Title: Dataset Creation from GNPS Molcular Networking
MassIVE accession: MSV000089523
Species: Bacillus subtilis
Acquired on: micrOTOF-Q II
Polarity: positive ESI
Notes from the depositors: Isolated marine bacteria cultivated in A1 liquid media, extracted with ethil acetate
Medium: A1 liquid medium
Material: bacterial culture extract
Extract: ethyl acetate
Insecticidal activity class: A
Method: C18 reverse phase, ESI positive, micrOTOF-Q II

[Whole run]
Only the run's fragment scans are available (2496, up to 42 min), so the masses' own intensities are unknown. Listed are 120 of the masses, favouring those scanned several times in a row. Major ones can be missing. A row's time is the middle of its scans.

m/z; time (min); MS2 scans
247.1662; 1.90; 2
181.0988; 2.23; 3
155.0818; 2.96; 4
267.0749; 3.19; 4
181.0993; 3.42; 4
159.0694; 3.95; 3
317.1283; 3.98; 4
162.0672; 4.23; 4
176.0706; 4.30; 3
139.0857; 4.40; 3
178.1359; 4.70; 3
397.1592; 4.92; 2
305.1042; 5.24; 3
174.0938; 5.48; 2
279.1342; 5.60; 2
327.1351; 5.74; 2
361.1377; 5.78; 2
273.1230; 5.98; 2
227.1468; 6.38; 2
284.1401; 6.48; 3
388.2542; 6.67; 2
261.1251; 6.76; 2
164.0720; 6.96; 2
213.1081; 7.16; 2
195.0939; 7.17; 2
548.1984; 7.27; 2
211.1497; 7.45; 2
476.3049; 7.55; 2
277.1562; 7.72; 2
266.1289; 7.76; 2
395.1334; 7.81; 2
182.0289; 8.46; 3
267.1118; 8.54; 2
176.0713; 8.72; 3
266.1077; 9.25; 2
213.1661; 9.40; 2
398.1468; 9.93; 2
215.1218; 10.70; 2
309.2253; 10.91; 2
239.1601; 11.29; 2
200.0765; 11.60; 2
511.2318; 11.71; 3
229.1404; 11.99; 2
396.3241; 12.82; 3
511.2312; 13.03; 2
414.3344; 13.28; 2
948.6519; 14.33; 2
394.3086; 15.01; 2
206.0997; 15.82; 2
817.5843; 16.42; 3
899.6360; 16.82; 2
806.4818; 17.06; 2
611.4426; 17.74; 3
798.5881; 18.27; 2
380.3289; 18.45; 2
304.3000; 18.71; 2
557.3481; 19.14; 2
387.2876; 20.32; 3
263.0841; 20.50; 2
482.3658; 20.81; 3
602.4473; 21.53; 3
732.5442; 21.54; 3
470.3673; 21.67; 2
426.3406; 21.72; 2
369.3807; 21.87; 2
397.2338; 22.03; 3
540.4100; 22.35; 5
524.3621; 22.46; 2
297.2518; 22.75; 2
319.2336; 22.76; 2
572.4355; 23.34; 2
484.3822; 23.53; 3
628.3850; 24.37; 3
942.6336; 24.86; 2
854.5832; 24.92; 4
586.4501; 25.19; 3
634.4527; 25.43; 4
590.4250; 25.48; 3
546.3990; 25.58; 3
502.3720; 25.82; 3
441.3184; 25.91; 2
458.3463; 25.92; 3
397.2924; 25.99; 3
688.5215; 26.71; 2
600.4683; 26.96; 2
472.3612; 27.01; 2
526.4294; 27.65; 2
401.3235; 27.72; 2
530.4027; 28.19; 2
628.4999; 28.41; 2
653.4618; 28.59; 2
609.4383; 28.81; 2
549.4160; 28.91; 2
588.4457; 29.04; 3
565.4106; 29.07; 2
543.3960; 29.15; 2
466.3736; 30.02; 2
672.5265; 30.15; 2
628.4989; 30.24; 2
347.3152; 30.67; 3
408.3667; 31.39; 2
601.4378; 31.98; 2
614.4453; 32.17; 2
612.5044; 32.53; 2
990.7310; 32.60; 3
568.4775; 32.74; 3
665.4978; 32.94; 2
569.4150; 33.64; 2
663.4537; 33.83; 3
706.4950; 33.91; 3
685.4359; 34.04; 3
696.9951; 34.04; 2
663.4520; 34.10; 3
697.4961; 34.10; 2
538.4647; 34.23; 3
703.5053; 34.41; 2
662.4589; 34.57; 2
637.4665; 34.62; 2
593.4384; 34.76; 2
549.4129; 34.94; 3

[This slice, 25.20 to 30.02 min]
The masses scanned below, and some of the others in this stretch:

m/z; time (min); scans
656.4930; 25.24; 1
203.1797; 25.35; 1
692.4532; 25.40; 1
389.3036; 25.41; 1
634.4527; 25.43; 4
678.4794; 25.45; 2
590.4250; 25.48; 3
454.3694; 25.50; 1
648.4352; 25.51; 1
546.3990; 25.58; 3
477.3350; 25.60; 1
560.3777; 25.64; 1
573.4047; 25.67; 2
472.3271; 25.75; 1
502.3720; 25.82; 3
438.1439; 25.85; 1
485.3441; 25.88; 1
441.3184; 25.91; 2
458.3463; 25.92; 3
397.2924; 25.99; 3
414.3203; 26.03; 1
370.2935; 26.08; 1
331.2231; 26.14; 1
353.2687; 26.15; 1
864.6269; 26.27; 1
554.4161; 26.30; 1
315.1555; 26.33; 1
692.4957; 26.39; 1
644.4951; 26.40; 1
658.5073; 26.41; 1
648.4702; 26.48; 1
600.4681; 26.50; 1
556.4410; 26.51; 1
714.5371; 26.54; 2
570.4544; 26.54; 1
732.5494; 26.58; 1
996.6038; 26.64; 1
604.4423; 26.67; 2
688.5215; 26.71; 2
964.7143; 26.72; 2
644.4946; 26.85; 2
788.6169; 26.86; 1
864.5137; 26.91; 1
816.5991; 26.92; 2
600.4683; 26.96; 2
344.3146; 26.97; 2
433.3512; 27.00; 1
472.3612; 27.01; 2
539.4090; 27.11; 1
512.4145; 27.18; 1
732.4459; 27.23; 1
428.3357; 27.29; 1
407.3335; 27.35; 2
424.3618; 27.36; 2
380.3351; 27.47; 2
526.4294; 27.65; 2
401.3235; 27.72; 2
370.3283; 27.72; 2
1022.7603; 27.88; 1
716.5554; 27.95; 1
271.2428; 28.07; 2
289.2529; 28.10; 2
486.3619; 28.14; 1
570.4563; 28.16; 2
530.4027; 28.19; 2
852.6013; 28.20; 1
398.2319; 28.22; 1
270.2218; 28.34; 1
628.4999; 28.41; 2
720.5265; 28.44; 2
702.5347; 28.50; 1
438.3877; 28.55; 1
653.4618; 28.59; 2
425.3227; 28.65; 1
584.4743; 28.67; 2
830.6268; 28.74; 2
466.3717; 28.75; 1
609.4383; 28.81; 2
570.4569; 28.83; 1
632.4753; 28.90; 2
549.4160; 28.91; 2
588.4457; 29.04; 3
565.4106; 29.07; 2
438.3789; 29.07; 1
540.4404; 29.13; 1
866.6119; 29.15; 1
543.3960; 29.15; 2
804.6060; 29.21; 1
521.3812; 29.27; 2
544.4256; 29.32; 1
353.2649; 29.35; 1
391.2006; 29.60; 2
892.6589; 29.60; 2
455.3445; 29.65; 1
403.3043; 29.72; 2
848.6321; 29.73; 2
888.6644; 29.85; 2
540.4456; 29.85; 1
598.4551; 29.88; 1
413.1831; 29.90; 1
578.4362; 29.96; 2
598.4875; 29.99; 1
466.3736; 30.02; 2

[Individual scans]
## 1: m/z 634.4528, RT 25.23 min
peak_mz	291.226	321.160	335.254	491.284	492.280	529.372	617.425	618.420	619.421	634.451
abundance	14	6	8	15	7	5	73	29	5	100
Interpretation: Ion formula C33H64NO10+; adduct and structure open.
Annotated peaks: 335.254 C21H35O3+; 491.284 C24H43O10+; 492.280 C23H42NO10+; 529.372 C29H53O8+; 617.425 C33H61O10+ (loss of NH3); 618.420 C32H60NO10+ (loss of CH4); 634.451 C33H64NO10+ precursor

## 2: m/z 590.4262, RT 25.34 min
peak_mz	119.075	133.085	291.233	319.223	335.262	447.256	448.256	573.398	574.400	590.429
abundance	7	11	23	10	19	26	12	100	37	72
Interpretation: Ion formula probably C31H60NO9+.
Annotated peaks: 291.233 C19H31O2+; 319.223 C20H31O3+; 447.256 C22H39O9+; 448.256 C21H38NO9+; 573.398 C31H57O9+ (loss of NH3); 590.429 C31H60NO9+ precursor
Chance of each structure for C31H56O9 [M+NH4]+: 13% CCCCCCCCCc1ccc(OCCOCCOCCOCCOCCOCCOCCOCCO)cc1; 7% CCCCCCC(C)(C)c1ccc(OCCOCCOCCOCCOCCOCCOCCOCCO)cc1; 80% not listed

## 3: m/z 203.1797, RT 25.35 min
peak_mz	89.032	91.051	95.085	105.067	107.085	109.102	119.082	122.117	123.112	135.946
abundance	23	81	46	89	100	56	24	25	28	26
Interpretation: Ion formula C15H23+; adduct and structure open. Some main peaks are unassigned, so the spectrum may be mixed.

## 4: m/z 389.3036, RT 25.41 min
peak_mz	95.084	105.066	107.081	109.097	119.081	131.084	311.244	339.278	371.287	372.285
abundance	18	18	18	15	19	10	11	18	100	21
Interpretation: Ranked ion formulas (unconfirmed): C23H42NaO3+, score 0.09.

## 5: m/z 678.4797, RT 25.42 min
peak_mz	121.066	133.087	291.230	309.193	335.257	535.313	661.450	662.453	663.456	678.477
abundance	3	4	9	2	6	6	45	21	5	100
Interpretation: Ion C35H68NO11+, likely [M+NH4]+ of C35H64O11; structure open.
Annotated peaks: 121.066 C8H9O+; 291.230 C19H31O2+; 335.257 C21H35O3+; 535.313 C26H47O11+; 661.450 C35H65O11+ (loss of NH3); 678.477 C35H68NO11+ precursor
Chance of each structure for C35H64O11 [M+NH4]+: 49% CCCCCCCCCc1ccc(OCCOCCOCCOCCOCCOCCOCCOCCOCCOCCO)cc1; 4% CC(C)CCCCCCc1ccc(OCCOCCOCCOCCOCCOCCOCCOCCOCCOCCO)cc1; 4% CCCCCCCCCc1ccccc1OCCOCCOCCOCCOCCOCCOCCOCCOCCOCCO; 4% CC(C)C(C)CC(C)(C)c1ccc(OCCOCCOCCOCCOCCOCCOCCOCCOCCOCCO)cc1; 4% CCCCCCC(C)(C)c1ccc(OCCOCCOCCOCCOCCOCCOCCOCCOCCOCCO)cc1; 35% not listed

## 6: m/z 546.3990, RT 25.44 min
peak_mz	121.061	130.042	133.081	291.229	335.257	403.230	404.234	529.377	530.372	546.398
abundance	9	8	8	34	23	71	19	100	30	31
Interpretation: Ion formula C29H56NO8+; adduct and structure open.
Annotated peaks: 291.229 C19H31O2+; 403.230 C20H35O8+; 529.377 C29H53O8+ (loss of NH3); 530.372 C28H52NO8+ (loss of CH4); 546.398 C29H56NO8+ precursor

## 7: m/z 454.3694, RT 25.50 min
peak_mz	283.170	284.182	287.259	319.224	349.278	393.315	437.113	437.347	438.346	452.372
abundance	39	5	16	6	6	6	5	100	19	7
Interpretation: Ion formula probably C23H52NO7+. A better scan would help confirm this.
Annotated peaks: 393.315 C21H45O6+ (loss of C2H7NO); 437.347 C23H49O7+ (loss of NH3)
Chance of each structure for C23H48O7 [M+NH4]+: 31% CCCCCCCCCCCOCCOCCOCCOCCOCCOCCO; 69% not listed

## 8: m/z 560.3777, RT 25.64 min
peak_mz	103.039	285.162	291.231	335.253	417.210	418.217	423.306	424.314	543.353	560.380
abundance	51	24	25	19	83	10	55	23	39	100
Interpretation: Ranked ion formulas (unconfirmed): C29H54NO9+, score 0.58. If right, neutral C29H50O9, [M+NH4]+. Assuming C29H54NO9+: assigned ions: 543.353 C29H51O9+, 423.306 C25H43O5+, 417.210 C20H33O9+, 335.253 C21H35O3+, 291.231 C19H31O2+, 285.162 C22H21+, 103.039 C4H7O3+.

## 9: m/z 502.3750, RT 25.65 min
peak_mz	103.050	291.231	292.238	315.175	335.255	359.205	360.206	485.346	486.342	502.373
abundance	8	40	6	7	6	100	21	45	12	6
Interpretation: Ion C27H52NO7+, likely [M+NH4]+ of C27H48O7; structure open.
Annotated peaks: 315.175 C16H27O6+; 359.205 C18H31O7+; 485.346 C27H49O7+ (loss of NH3); 486.342 C26H48NO7+ (loss of CH4); 502.373 C27H52NO7+ precursor
Chance of each structure for C27H48O7 [M+NH4]+: 16% CCCCCCC(C)(C)c1ccc(OCCOCCOCCOCCOCCOCCO)cc1; 4% CCCCCCCCCc1ccc(OCCOCCOCCOCCOCCOCCO)cc1; 80% not listed

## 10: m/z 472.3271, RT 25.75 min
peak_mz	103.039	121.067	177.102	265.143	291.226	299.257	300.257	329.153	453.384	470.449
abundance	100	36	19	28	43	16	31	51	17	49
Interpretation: No confident match or formula.

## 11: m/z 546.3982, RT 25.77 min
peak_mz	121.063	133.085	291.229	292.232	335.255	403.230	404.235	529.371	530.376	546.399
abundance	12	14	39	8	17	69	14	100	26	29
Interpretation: Ion C29H56NO8+, likely [M+NH4]+ of C29H52O8; structure open. Likely class: Benzene and substituted derivatives.
Annotated peaks: 121.063 C8H9O+; 291.229 C19H31O2+; 403.230 C20H35O8+; 529.371 C29H53O8+ (loss of NH3); 546.399 C29H56NO8+ precursor
Chance of each structure for C29H52O8 [M+NH4]+: 8% CCCCCCC(C)(C)c1ccc(OCCOCCOCCOCCOCCOCCOCCO)cc1; 5% CCCCCCCCCc1ccc(OCCOCCOCCOCCOCCOCCOCCO)cc1; 87% not listed

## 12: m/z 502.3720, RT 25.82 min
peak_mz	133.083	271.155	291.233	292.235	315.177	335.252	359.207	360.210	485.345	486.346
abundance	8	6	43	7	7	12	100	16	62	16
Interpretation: Ion C27H52NO7+, likely [M+NH4]+ of C27H48O7; structure open.
Annotated peaks: 315.177 C16H27O6+; 359.207 C18H31O7+; 485.345 C27H49O7+ (loss of NH3)
Chance of each structure for C27H48O7 [M+NH4]+: 16% CCCCCCC(C)(C)c1ccc(OCCOCCOCCOCCOCCOCCO)cc1; 4% CCCCCCCCCc1ccc(OCCOCCOCCOCCOCCOCCO)cc1; 80% not listed

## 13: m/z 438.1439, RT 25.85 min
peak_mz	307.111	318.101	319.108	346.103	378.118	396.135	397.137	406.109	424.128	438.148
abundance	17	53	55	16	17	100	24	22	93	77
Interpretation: Losses from the precursor: C2H2O to 396.135, C2H4O2 to 378.118.

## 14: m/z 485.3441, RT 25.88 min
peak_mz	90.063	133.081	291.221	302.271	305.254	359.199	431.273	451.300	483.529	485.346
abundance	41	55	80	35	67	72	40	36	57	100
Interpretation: This mass peaks at the same time as that of scan 9, and together they fit one molecule, C27H48O7, as [M+NH4]+ there and [M+H]+ here. So this ion is probably C27H49O7+.

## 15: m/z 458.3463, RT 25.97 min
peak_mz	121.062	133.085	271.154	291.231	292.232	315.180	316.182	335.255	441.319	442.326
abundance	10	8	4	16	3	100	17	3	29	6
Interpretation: Ion C25H48NO6+, likely [M+NH4]+ of C25H44O6; structure open.
Annotated peaks: 315.180 C16H27O6+; 441.319 C25H45O6+ (loss of NH3)
Chance of each structure for C25H44O6 [M+NH4]+: 26% CCCCCCC(C)(C)c1ccc(OCCOCCOCCOCCOCCO)cc1; 11% CCCCCCCCCc1ccc(OCCOCCOCCOCCOCCO)cc1; 4% CCCCCC(C)(CC)c1ccc(OCCOCCOCCOCCOCCO)cc1; 59% not listed

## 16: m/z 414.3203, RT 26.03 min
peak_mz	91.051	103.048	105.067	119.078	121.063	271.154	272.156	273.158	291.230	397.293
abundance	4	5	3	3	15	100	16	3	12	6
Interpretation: Tentatively CCCCCCC(C)(C)c1ccc(OCCOCCOCCOCCO)cc1 or a related isomer (C23H40O5, [M+NH4]+).
Annotated peaks: 121.063 C8H9O+; 271.154 C14H23O5+; 397.293 C23H41O5+ (loss of NH3)
Chance of each structure for C23H40O5 [M+NH4]+: 41% CCCCCCC(C)(C)c1ccc(OCCOCCOCCOCCO)cc1; 59% not listed

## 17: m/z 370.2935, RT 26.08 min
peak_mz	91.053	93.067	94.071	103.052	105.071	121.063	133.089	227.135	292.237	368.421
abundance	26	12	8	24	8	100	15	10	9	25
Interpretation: Ion C21H40NO4+, likely [M+NH4]+ of C21H36O4; structure open.
Annotated peaks: 91.053 C7H7+; 121.063 C8H9O+
Chance of each structure for C21H36O4 [M+NH4]+: 16% CCCCCCC(C)(C)c1ccc(OCCOCCOCCO)cc1; 84% not listed

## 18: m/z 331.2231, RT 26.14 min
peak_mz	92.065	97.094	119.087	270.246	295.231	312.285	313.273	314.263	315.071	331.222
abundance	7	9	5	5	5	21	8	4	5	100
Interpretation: Ion formula probably C21H31O3+. The call may need more than this one scan.

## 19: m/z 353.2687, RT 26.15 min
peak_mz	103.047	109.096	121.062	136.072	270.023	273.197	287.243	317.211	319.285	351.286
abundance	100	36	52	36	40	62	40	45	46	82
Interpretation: Appears at about the same time as scan 17, and the two masses fit one molecule, C21H36O4, as [M+NH4]+ there and [M+H]+ here. The ion is then C21H37O4+.

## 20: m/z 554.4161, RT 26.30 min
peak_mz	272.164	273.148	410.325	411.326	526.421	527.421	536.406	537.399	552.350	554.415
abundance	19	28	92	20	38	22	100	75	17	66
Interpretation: Losses from the precursor: H2O to 536.406, CO to 526.421.

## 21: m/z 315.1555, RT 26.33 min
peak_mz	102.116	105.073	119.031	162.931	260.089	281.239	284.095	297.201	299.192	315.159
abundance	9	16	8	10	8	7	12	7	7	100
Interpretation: Ion formula C17H24NaO4+; adduct and structure open. This ion alone may not settle the call.

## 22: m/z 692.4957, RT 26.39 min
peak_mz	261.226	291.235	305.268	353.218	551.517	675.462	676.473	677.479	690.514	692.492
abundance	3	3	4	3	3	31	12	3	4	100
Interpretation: Ion formula probably C36H70NO11+. A better scan would help confirm this.
Annotated peaks: 305.268 C17H37O4+; 675.462 C36H67O11+ (loss of NH3); 692.492 C36H70NO11+ precursor
Chance of each structure for C36H66O11 [M+NH4]+: 10% CCCCCCCCCCc1ccc(OCCOCCOCCOCCOCCOCCOCCOCCOCCOCCO)cc1 (in silico); 90% not listed

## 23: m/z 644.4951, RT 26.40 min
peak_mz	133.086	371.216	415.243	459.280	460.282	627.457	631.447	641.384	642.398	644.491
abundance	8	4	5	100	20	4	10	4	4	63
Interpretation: Ion C32H70NO11+, likely [M+NH4]+ of C32H66O11; structure open. Likely class: Organooxygen compounds. A better scan would help confirm this.
Annotated peaks: 133.086 C6H13O3+; 459.280 C20H43O11+; 627.457 C32H67O11+ (loss of NH3); 644.491 C32H70NO11+ precursor
Chance of each structure for C32H66O11 [M+NH4]+: 7% CC(C)CC(C)CC(CC(C)C)OCCOCCOCCOCCOCCOCCOCCOCCOCCOCCO; 4% CCCCCCCCCCC(C)OCCOCCOCCOCCOCCOCCOCCOCCOCCOCCO (in silico); 4% CCCCCCCCCCCCOCCOCCOCCOCCOCCOCCOCCOCCOCCOCCO; 85% not listed

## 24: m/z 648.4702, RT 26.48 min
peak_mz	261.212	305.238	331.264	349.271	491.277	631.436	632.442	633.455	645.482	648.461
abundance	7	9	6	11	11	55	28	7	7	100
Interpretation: Ion formula probably C34H66NO10+. A better scan would help confirm this.
Annotated peaks: 331.264 C22H35O2+; 349.271 C22H37O3+; 631.436 C34H63O10+ (loss of NH3); 648.461 C34H66NO10+ precursor
Chance of each structure for C34H62O10 [M+NH4]+: 12% CCCCCCCCCCc1ccc(OCCOCCOCCOCCOCCOCCOCCOCCOCCO)cc1 (in silico); 5% CCC(C)(C)c1ccc(OCCOCCOCCOCCOCCOCCOCCOCCOCCO)c(C(C)(C)CC)c1; 83% not listed

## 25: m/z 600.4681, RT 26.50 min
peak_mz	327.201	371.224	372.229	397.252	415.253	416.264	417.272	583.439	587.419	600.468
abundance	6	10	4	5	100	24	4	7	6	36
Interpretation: Tentatively Polidocanol, CCCCCCCCCCCCOCCOCCOCCOCCOCCOCCOCCOCCOCCO or a related isomer (C30H62O10, [M+NH4]+). Likely class: Organooxygen compounds. A better scan would help confirm this.
Annotated peaks: 327.201 C14H31O8+; 371.224 C16H35O9+; 415.253 C18H39O10+; 583.439 C30H63O10+ (loss of NH3); 600.468 C30H66NO10+ precursor
Chance of each structure for C30H62O10 [M+NH4]+: 27% Polidocanol, CCCCCCCCCCCCOCCOCCOCCOCCOCCOCCOCCOCCOCCO; 6% CCCCCCCCCCC(C)OCCOCCOCCOCCOCCOCCOCCOCCOCCO (in silico); 67% not listed

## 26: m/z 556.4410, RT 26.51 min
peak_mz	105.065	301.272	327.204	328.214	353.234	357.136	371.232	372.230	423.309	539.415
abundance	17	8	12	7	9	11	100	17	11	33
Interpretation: Ion formula probably C28H62NO9+. A better scan would help confirm this. Some main peaks are unassigned, so the spectrum may be mixed.

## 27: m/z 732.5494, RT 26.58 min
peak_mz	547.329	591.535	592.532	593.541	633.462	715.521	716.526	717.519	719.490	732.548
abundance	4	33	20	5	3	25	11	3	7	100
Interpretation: Ion formula probably C40H79NO8P+.
Annotated peaks: 591.535 C38H71O4+; 633.462 C38H66O5P+; 715.521 C40H76O8P+ (loss of NH3); 732.548 C40H79NO8P+ precursor

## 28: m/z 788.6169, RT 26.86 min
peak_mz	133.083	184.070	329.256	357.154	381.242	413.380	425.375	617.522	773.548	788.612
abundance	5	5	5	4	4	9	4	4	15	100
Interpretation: Ion formula probably C44H87NO8P+.

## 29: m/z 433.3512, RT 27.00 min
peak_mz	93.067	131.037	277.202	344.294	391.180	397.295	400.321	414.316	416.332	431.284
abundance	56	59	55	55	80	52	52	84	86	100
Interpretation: Ion formula probably C24H49O6+. This ion alone may not settle the call.

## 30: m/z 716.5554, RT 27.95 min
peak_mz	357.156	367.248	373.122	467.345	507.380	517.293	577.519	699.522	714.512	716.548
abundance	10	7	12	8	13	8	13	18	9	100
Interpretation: Losses from the precursor: NH3 to 699.522.

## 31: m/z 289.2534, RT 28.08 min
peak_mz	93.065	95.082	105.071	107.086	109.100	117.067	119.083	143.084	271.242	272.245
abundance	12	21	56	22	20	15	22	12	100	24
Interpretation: Ion formula C20H33O+; adduct and structure open.
Annotated peaks: 105.071 C8H9+; 107.086 C8H11+; 109.100 C8H13+; 119.083 C9H11+; 143.084 C11H11+; 271.242 C20H31+ (loss of H2O)

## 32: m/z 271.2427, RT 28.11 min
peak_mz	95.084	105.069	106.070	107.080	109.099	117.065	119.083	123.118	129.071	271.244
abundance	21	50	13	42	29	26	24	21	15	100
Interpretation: Ion formula probably C20H31+.

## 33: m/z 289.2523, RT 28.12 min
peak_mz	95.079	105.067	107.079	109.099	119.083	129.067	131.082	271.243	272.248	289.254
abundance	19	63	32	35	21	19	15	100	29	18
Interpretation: Ion C20H33O+, likely [M+H]+ of C20H32O; structure open.

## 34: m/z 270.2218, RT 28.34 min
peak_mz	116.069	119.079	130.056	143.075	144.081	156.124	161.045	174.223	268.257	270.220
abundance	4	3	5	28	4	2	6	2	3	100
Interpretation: Not annotated.

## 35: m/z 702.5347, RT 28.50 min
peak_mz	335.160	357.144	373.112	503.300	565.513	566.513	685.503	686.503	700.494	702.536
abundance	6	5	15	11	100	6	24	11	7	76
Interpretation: Ranked ion formulas (unconfirmed): C42H72NO7+, score 0.12. Losses from the precursor: NH3 to 685.503.

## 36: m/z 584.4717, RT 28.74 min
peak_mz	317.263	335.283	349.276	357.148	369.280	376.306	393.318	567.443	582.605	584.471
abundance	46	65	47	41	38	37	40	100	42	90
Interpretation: Ranked ion formulas (unconfirmed): C37H62NO4+, score 0.21. Losses from the precursor: NH3 to 567.443.

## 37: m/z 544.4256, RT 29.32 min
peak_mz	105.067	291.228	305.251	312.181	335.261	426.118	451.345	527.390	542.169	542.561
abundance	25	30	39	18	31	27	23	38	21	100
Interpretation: Ion formula probably C30H58NO7+. A better scan would help confirm this.

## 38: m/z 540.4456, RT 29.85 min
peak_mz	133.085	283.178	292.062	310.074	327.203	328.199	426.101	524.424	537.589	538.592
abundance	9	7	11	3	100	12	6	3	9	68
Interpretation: Tentatively CCCCCCCCCCCCCCOCCOCCOCCOCCOCCOCCOCCO or a related isomer (C28H58O8, [M+NH4]+).
Annotated peaks: 327.203 C14H31O8+

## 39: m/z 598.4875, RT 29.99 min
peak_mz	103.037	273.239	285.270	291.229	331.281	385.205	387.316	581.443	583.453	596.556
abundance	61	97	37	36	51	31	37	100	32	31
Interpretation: Small ions: 103.037 C4H7O3+.

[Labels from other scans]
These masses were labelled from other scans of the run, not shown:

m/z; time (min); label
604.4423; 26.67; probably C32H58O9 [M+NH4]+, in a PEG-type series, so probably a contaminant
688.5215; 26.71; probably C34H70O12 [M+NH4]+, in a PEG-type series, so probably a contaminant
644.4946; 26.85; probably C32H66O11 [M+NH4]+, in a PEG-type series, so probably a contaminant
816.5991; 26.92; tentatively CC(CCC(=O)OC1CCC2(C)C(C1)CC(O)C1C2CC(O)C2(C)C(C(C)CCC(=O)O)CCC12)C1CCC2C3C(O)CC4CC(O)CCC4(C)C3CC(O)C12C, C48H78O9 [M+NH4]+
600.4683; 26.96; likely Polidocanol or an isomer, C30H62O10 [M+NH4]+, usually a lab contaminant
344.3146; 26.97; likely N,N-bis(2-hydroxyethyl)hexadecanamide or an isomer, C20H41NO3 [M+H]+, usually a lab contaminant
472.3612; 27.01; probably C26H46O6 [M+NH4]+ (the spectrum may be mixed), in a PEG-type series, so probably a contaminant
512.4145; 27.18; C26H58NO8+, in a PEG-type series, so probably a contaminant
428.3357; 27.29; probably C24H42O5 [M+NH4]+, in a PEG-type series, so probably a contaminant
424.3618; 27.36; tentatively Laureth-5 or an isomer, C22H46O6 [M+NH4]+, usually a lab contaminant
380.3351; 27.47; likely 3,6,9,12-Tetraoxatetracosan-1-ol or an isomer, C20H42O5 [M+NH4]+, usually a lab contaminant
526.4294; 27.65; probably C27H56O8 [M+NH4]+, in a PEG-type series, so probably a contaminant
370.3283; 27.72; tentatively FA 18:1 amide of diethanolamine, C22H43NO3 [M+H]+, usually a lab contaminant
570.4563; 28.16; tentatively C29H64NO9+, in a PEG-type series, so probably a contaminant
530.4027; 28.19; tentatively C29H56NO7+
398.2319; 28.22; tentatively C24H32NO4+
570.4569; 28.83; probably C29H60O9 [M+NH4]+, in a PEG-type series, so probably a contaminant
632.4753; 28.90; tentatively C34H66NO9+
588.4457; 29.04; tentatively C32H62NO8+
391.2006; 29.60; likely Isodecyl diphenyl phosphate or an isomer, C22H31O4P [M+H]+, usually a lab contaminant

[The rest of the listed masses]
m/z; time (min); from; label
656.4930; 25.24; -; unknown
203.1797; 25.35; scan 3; probably C15H23+ (the spectrum may be mixed)
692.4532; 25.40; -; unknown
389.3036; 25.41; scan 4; unknown
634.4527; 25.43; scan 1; C33H64NO10+, in a PEG-type series, so probably a contaminant
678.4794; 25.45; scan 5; probably C35H64O11 [M+NH4]+, in a PEG-type series, so probably a contaminant
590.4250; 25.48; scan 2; tentatively C31H60NO9+, in a PEG-type series, so probably a contaminant
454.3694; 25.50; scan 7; tentatively C23H52NO7+
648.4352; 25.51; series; probably an ethoxylated polymer, one of a series with steps of C2H4O
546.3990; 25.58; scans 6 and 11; probably C29H52O8 [M+NH4]+, in a PEG-type series, so probably a contaminant
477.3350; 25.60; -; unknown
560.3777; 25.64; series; probably an ethoxylated polymer, one of a series with steps of C2H4O
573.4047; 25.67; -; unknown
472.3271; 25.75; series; probably an ethoxylated polymer, one of a series with steps of C2H4O
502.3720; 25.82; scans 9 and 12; probably C27H48O7 [M+NH4]+, in a PEG-type series, so probably a contaminant
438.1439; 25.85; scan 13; unknown
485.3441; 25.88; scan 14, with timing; probably [M+H]+ of the molecule that gives 502.3720 (C27H48O7), in a PEG-type series, so probably a contaminant
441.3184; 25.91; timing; probably [M+H]+ of the molecule that gives 458.3463 (C25H44O6), in a PEG-type series, so probably a contaminant
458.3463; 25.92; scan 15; probably C25H44O6 [M+NH4]+, in a PEG-type series, so probably a contaminant
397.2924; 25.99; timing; probably [M+H]+ of the molecule that gives 414.3203 (tentatively CCCCCCC(C)(C)c1ccc(OCCOCCOCCOCCO)cc1 or an isomer), usually a lab contaminant
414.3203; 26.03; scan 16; tentatively CCCCCCC(C)(C)c1ccc(OCCOCCOCCOCCO)cc1 or an isomer, C23H40O5 [M+NH4]+, usually a lab contaminant
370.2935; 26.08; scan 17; probably C21H36O4 [M+NH4]+, in a PEG-type series, so probably a contaminant
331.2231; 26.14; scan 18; tentatively C21H31O3+
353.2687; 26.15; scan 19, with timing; probably [M+H]+ of the molecule that gives 370.2935 (C21H36O4), in a PEG-type series, so probably a contaminant
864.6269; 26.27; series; probably an ethoxylated polymer, one of a series with steps of C2H4O
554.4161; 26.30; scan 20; unknown
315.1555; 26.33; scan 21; probably C17H24NaO4+
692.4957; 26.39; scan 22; tentatively C36H70NO11+
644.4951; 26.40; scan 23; probably C32H66O11 [M+NH4]+
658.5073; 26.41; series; probably an ethoxylated polymer, one of a series with steps of C2H4O
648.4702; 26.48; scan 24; tentatively C34H66NO10+, in a PEG-type series, so probably a contaminant
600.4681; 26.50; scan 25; tentatively Polidocanol or an isomer, C30H62O10 [M+NH4]+, usually a lab contaminant
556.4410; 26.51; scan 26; tentatively C28H62NO9+ (the spectrum may be mixed), in a PEG-type series, so probably a contaminant
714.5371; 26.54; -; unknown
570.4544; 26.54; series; probably an ethoxylated polymer, one of a series with steps of C2H4O
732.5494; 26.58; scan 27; tentatively C40H79NO8P+
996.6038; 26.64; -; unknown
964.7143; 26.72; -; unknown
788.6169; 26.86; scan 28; tentatively C44H87NO8P+
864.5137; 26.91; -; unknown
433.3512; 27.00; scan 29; tentatively C24H49O6+
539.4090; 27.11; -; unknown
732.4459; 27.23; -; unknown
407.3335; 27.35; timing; probably [M+H]+ of the molecule that gives 424.3618 (tentatively Laureth-5 or an isomer), usually a lab contaminant
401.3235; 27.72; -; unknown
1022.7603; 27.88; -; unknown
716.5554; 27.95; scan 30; unknown
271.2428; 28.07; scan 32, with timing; probably [M+H-H2O]+ of the molecule that gives 289.2529 (C20H32O)
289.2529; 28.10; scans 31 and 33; probably C20H32O [M+H]+
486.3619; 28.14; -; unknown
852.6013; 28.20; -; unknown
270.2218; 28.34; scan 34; unknown
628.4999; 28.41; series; probably an ethoxylated polymer, one of a series with steps of C2H4O
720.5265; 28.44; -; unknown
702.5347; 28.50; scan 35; unknown
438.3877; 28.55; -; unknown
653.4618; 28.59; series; probably an ethoxylated polymer, one of a series with steps of C2H4O
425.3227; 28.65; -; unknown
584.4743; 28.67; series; probably an ethoxylated polymer, one of a series with steps of C2H4O
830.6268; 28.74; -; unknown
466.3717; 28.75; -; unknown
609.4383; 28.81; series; probably an ethoxylated polymer, one of a series with steps of C2H4O
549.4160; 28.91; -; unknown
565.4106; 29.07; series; probably an ethoxylated polymer, one of a series with steps of C2H4O
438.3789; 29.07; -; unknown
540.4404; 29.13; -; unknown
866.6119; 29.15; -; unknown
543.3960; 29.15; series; probably an ethoxylated polymer, one of a series with steps of C2H4O
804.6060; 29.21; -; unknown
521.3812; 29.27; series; probably an ethoxylated polymer, one of a series with steps of C2H4O
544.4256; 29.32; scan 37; tentatively C30H58NO7+
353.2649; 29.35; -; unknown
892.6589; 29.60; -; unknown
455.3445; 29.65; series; probably an ethoxylated polymer, one of a series with steps of C2H4O
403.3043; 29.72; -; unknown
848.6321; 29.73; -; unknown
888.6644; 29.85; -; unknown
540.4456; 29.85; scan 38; tentatively CCCCCCCCCCCCCCOCCOCCOCCOCCOCCOCCOCCO or an isomer, C28H58O8 [M+NH4]+, usually a lab contaminant
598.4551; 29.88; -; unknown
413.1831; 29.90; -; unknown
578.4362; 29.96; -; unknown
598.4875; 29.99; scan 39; unknown
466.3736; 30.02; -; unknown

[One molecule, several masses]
- At 25.82 min, 2 masses probably come from one molecule, C27H48O7, in a PEG-type series, so probably a contaminant: 502.3720 [M+NH4]+ and 485.3441 [M+H]+.
- At 25.92 min, 2 masses probably come from one molecule, C25H44O6, in a PEG-type series, so probably a contaminant: 458.3463 [M+NH4]+ and 441.3184 [M+H]+.
- At 26.03 min, 2 masses probably come from one molecule, tentatively CCCCCCC(C)(C)c1ccc(OCCOCCOCCOCCO)cc1 or an isomer (C23H40O5), usually a lab contaminant: 414.3203 [M+NH4]+ and 397.2924 [M+H]+.
- At 26.08 min, 2 masses probably come from one molecule, C21H36O4, in a PEG-type series, so probably a contaminant: 370.2935 [M+NH4]+ and 353.2687 [M+H]+.
- At 27.36 min, 2 masses probably come from one molecule, tentatively Laureth-5 or an isomer (C22H46O6), usually a lab contaminant: 424.3618 [M+NH4]+ and 407.3335 [M+H]+.
- At 28.10 min, 2 masses probably come from one molecule, C20H32O: 289.2529 [M+H]+ and 271.2428 [M+H-H2O]+.